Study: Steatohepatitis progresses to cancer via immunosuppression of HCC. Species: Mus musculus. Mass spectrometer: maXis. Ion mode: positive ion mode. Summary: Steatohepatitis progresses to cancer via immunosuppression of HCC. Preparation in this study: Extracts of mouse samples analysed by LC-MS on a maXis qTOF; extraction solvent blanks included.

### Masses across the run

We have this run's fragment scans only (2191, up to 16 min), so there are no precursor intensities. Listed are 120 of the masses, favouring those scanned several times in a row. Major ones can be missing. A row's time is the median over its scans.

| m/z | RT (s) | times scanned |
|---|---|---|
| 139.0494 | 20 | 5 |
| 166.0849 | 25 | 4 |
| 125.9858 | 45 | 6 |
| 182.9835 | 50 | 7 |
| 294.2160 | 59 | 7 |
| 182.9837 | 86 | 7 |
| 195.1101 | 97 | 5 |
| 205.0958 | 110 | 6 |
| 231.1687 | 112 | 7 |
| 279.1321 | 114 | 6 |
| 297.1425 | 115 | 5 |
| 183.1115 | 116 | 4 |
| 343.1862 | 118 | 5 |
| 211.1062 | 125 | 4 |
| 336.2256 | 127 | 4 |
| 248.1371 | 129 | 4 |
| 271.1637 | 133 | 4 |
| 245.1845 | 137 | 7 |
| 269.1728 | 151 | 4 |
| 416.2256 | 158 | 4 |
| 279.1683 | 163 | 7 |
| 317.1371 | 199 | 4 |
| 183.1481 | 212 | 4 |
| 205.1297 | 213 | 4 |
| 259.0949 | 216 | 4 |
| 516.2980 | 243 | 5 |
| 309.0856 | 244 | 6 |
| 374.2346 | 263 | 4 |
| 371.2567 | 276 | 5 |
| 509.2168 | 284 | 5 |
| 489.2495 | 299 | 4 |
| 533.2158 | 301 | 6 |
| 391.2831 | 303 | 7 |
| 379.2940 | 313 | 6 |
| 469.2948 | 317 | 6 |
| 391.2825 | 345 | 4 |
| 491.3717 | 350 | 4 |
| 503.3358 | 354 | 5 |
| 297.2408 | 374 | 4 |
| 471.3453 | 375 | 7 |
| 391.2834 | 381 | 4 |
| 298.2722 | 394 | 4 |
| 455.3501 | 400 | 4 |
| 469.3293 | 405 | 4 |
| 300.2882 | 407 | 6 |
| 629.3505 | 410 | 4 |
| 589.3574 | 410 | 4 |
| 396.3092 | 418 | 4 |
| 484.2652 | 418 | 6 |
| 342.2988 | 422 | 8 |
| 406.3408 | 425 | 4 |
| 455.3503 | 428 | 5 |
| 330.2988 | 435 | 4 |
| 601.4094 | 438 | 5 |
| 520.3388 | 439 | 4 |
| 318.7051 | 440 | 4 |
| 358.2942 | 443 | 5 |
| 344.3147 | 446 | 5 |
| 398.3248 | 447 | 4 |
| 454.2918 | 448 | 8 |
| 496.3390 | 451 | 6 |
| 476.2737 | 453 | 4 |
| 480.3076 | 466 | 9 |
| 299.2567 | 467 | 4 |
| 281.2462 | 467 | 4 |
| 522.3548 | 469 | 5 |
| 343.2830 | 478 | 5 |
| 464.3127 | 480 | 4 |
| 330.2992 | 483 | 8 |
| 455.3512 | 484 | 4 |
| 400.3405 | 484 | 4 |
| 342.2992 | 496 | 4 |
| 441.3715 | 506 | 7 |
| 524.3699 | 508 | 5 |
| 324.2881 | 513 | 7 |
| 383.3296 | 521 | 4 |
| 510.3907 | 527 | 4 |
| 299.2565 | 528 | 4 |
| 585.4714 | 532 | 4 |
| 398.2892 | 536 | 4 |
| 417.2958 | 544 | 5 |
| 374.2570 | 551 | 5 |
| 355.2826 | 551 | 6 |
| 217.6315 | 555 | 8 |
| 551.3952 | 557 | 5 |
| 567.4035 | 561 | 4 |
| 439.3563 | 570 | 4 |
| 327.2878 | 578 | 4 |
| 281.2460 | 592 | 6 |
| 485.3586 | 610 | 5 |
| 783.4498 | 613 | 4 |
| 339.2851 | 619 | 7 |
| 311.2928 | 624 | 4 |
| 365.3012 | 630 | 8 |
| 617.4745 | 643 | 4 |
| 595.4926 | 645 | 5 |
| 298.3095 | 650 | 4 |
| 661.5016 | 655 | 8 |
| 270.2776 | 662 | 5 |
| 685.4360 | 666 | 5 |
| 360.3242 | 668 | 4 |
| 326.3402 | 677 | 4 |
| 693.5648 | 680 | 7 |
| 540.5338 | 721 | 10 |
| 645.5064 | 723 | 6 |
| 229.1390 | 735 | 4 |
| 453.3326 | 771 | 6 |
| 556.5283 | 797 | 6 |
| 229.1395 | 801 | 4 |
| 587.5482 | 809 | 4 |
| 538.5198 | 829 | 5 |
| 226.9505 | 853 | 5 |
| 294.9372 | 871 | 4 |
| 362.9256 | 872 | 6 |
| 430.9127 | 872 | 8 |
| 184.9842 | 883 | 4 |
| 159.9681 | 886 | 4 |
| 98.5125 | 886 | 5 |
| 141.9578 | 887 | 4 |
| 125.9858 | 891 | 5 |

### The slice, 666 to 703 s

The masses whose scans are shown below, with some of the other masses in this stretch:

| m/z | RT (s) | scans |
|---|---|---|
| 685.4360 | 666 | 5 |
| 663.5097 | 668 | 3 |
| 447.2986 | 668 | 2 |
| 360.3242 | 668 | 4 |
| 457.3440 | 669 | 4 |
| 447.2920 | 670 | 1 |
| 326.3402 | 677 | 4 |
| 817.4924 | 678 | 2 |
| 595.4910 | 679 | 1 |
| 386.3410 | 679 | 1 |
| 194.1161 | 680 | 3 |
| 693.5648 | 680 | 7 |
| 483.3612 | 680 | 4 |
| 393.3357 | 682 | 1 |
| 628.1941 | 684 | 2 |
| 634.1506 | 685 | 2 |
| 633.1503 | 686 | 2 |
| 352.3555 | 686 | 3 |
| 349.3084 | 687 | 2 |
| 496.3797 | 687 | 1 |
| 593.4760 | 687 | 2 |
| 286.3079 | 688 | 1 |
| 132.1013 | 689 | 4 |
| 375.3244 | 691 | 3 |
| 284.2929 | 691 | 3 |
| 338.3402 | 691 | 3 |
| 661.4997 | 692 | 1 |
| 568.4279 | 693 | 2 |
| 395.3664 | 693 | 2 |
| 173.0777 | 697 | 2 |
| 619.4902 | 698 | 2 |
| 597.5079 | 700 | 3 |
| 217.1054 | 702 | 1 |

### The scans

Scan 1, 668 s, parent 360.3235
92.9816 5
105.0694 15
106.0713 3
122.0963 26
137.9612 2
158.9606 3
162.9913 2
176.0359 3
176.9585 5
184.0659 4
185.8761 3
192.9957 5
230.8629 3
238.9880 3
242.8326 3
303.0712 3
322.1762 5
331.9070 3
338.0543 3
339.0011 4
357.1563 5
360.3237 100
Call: Ion C24H42NO+, likely [M+H]+ of C24H41NO; structure open.

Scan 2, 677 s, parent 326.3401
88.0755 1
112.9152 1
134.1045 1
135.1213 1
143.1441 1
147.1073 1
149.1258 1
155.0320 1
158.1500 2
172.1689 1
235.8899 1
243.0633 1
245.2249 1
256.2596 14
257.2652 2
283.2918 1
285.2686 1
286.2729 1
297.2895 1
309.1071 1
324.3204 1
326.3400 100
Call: Composition C21H44NO+; not identified further.

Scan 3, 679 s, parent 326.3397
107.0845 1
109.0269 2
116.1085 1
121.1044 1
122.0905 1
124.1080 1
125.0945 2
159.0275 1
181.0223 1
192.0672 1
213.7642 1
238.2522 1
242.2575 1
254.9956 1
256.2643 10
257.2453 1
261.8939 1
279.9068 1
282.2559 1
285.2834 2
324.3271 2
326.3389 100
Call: Best ion formula, uncertain: C21H44NO+.
Assigned peaks:
- 107.0845 C8H11+
- 125.0945 C8H13O+
- 238.2522 C16H32N+ loss of C5H12O
- 256.2643 C16H34NO+ loss of C5H10
- 326.3389 C21H44NO+ precursor

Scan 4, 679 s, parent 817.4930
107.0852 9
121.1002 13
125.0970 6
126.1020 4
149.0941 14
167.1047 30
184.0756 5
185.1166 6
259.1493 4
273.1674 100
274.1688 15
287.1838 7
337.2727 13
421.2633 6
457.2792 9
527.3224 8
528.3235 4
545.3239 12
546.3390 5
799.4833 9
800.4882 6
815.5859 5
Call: By mass alone: 125.0970 C8H13O+, 107.0852 C8H11+.

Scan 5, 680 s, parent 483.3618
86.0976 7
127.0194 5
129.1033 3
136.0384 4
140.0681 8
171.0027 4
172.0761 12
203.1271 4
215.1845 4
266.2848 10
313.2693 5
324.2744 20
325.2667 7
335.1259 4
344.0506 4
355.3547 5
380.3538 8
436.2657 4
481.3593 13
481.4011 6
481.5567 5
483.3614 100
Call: By mass alone: 129.1033 C6H13N2O+, 86.0976 C5H12N+.

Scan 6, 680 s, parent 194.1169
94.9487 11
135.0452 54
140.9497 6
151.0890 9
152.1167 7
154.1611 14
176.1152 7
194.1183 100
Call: Composition C11H16NO2+; not identified further. This scan alone may not settle the call.

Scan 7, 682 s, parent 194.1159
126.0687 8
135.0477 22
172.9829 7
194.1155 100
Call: Composition C11H16NO2+; not identified further. This scan alone may not settle the call.

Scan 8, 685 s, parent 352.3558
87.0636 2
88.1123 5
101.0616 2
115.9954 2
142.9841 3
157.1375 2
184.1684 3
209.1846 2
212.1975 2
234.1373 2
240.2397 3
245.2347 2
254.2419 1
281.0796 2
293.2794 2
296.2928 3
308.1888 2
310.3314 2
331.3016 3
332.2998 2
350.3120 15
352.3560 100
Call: Best ion formula, uncertain: C23H46NO+. This scan alone may not settle the call.

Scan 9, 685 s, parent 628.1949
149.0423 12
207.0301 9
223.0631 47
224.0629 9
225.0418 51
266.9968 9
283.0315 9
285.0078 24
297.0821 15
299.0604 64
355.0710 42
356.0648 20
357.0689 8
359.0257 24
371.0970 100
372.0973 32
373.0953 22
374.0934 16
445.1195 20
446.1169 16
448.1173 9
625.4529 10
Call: Likely siloxane background ion.

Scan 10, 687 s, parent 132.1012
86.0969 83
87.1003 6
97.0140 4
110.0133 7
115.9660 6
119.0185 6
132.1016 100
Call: Tentatively Leucine, CC(C)CC(N)C(=O)O or a related isomer (C6H13NO2, [M+H]+). This scan alone may not settle the call.
Assigned peaks:
- 86.0969 C5H12N+ loss of CH2O2
- 132.1016 C6H14NO2+ precursor

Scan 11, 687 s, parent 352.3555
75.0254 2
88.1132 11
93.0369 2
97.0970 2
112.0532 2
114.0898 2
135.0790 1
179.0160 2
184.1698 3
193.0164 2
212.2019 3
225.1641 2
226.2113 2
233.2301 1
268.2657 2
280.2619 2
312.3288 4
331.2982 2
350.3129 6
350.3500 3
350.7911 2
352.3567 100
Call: Tentatively amylamine-C18:1, CCCCCCCCC=CCCCCCCCC(=O)NCCCCC or a related isomer (C23H45NO, [M+H]+).

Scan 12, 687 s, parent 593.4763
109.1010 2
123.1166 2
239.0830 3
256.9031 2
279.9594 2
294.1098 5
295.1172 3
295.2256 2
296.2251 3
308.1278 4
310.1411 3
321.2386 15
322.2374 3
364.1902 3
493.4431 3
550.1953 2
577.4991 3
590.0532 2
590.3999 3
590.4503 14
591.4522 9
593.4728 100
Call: Best ion formula, uncertain: C36H65O6+. This scan alone may not settle the call.

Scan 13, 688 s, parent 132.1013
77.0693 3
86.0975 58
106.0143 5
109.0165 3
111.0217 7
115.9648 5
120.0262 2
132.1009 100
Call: Tentatively Leucine, CC(C)CC(N)C(=O)O or a related isomer (C6H13NO2, [M+H]+). This scan alone may not settle the call.
Assigned peaks:
- 86.0975 C5H12N+ loss of CH2O2
- 132.1009 C6H14NO2+ precursor

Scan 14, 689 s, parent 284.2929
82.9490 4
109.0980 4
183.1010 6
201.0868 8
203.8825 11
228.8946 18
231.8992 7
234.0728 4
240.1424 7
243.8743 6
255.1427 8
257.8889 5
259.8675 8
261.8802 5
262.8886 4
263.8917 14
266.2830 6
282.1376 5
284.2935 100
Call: Best ion formula, uncertain: C18H38NO+.

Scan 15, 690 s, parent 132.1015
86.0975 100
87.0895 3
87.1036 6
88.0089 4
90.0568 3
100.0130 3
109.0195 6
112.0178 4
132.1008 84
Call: Tentatively Leucine, CC(C)CC(N)C(=O)O or a related isomer (C6H13NO2, [M+H]+). This scan alone may not settle the call.
Assigned peaks:
- 86.0975 C5H12N+ loss of CH2O2
- 132.1008 C6H14NO2+ precursor

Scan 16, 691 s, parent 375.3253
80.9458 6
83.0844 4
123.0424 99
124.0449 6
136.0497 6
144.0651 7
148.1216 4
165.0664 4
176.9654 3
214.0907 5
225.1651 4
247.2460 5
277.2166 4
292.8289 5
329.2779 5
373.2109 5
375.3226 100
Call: Ion C25H43O2+, likely [M+H]+ of C25H42O2; structure open. This scan alone may not settle the call.
Assigned peaks:
- 83.0844 C6H11+
- 123.0424 C7H7O2+
- 277.2166 C18H29O2+ loss of C7H14
- 375.3226 C25H43O2+ precursor

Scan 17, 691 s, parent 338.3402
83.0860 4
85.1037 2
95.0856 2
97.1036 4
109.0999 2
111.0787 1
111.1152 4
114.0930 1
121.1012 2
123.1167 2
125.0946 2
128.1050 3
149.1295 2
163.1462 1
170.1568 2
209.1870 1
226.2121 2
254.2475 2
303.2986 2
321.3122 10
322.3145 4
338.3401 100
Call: A weak lead: FA 22:1 amide, C22H43NO, [M+H]+.
Assigned peaks:
- 83.0860 C6H11+
- 95.0856 C7H11+
- 109.0999 C8H13+
- 111.0787 C7H11O+
- 111.1152 C8H15+
- 121.1012 C9H13+
- 123.1167 C9H15+
- 125.0946 C8H13O+
- 128.1050 C7H14NO+
- 163.1462 C12H19+
- 254.2475 C16H32NO+ loss of C6H12
- 321.3122 C22H41O+ loss of NH3
- 338.3401 C22H44NO+ precursor

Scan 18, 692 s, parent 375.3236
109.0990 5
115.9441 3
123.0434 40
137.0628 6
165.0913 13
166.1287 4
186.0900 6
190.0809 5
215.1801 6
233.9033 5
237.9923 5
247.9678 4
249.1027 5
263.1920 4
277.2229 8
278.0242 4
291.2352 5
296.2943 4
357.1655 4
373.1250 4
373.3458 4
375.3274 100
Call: Best ion formula, uncertain: C25H43O2+. This scan alone may not settle the call.

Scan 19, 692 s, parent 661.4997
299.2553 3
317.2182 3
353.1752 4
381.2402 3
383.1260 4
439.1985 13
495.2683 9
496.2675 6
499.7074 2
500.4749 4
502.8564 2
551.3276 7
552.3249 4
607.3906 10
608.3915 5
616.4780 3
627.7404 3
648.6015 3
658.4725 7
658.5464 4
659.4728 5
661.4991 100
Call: Best ion formula, uncertain: C38H70NaO7+. Another ion of the same compound would help confirm this.

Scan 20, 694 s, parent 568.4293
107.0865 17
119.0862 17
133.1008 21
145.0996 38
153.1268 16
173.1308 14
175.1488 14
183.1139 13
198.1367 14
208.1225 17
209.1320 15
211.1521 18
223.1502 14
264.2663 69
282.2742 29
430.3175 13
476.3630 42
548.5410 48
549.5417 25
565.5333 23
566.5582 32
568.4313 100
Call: By mass alone: 133.1008 C10H13+, 107.0865 C8H11+.

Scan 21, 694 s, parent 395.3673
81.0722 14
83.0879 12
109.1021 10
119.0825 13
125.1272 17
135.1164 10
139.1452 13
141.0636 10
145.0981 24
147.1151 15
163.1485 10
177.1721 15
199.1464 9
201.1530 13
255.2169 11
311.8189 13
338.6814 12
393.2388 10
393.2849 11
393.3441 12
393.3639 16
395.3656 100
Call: Best ion formula, uncertain: C29H47+. This scan alone may not settle the call. Some main peaks are unassigned, so the spectrum may be mixed.

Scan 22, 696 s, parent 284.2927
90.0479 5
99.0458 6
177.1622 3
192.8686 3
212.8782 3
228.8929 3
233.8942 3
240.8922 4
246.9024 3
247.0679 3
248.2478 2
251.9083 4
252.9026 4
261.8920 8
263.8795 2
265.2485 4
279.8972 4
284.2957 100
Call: Best ion formula, uncertain: C18H38NO+.

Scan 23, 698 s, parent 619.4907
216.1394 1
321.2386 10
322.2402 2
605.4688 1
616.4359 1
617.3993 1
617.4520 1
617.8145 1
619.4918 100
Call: Best ion formula, uncertain: C38H67O6+. This scan alone may not settle the call.
Assigned peaks:
- 321.2386 C20H33O3+
- 619.4918 C38H67O6+ precursor

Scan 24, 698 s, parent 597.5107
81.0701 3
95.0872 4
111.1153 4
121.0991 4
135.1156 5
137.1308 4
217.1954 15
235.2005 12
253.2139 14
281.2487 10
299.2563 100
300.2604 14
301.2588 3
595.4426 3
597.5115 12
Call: Best ion formula, uncertain: C36H69O6+.
Assigned peaks:
- 111.1153 C8H15+
- 135.1156 C10H15+
- 217.1954 C16H25+
- 253.2139 C16H29O2+
- 281.2487 C18H33O2+
- 299.2563 C18H35O3+
- 597.5115 C36H69O6+ precursor

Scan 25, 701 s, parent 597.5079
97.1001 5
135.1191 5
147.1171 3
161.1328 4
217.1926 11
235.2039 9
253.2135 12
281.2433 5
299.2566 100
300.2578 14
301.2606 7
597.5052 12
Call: Best ion formula, uncertain: C36H69O6+.
Assigned peaks:
- 97.1001 C7H13+
- 217.1926 C16H25+
- 235.2039 C16H27O+
- 253.2135 C16H29O2+
- 299.2566 C18H35O3+
- 597.5052 C36H69O6+ precursor

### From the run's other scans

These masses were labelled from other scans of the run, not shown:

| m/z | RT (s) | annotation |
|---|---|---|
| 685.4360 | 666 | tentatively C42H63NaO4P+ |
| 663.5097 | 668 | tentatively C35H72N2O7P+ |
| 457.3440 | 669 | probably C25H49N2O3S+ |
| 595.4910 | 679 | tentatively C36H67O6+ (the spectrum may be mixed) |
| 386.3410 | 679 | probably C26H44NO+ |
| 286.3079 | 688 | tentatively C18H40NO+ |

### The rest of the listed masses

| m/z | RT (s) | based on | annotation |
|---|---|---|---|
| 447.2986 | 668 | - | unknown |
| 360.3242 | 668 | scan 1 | probably C24H41NO [M+H]+ |
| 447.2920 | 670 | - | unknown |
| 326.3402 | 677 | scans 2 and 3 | probably C21H44NO+ |
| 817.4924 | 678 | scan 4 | unknown |
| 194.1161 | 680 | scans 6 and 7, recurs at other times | probably C11H16NO2+ (perhaps background, or a peak's tail) |
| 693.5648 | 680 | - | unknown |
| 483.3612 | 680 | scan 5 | unknown |
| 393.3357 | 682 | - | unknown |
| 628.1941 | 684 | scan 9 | probably a siloxane background ion |
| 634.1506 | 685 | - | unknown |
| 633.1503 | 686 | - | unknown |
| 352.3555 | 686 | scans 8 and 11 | tentatively amylamine-C18:1 or an isomer, C23H45NO [M+H]+, usually a lab contaminant |
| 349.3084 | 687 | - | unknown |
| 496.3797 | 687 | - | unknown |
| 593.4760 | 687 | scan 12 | tentatively C36H65O6+ |
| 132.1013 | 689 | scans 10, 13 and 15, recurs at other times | tentatively Leucine or an isomer, C6H13NO2 [M+H]+ (perhaps background, or a peak's tail) |
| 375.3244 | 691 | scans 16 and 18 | probably C25H42O2 [M+H]+ |
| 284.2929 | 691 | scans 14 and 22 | tentatively C18H38NO+ |
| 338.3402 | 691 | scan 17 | tentatively FA 22:1 amide, C22H43NO [M+H]+, usually a lab contaminant |
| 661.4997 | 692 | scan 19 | tentatively C38H70NaO7+ |
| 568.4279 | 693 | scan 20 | unknown |
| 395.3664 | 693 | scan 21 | tentatively C29H47+ (the spectrum may be mixed) |
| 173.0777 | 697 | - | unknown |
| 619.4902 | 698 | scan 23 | tentatively C38H67O6+ |
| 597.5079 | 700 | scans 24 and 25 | tentatively C36H69O6+ |
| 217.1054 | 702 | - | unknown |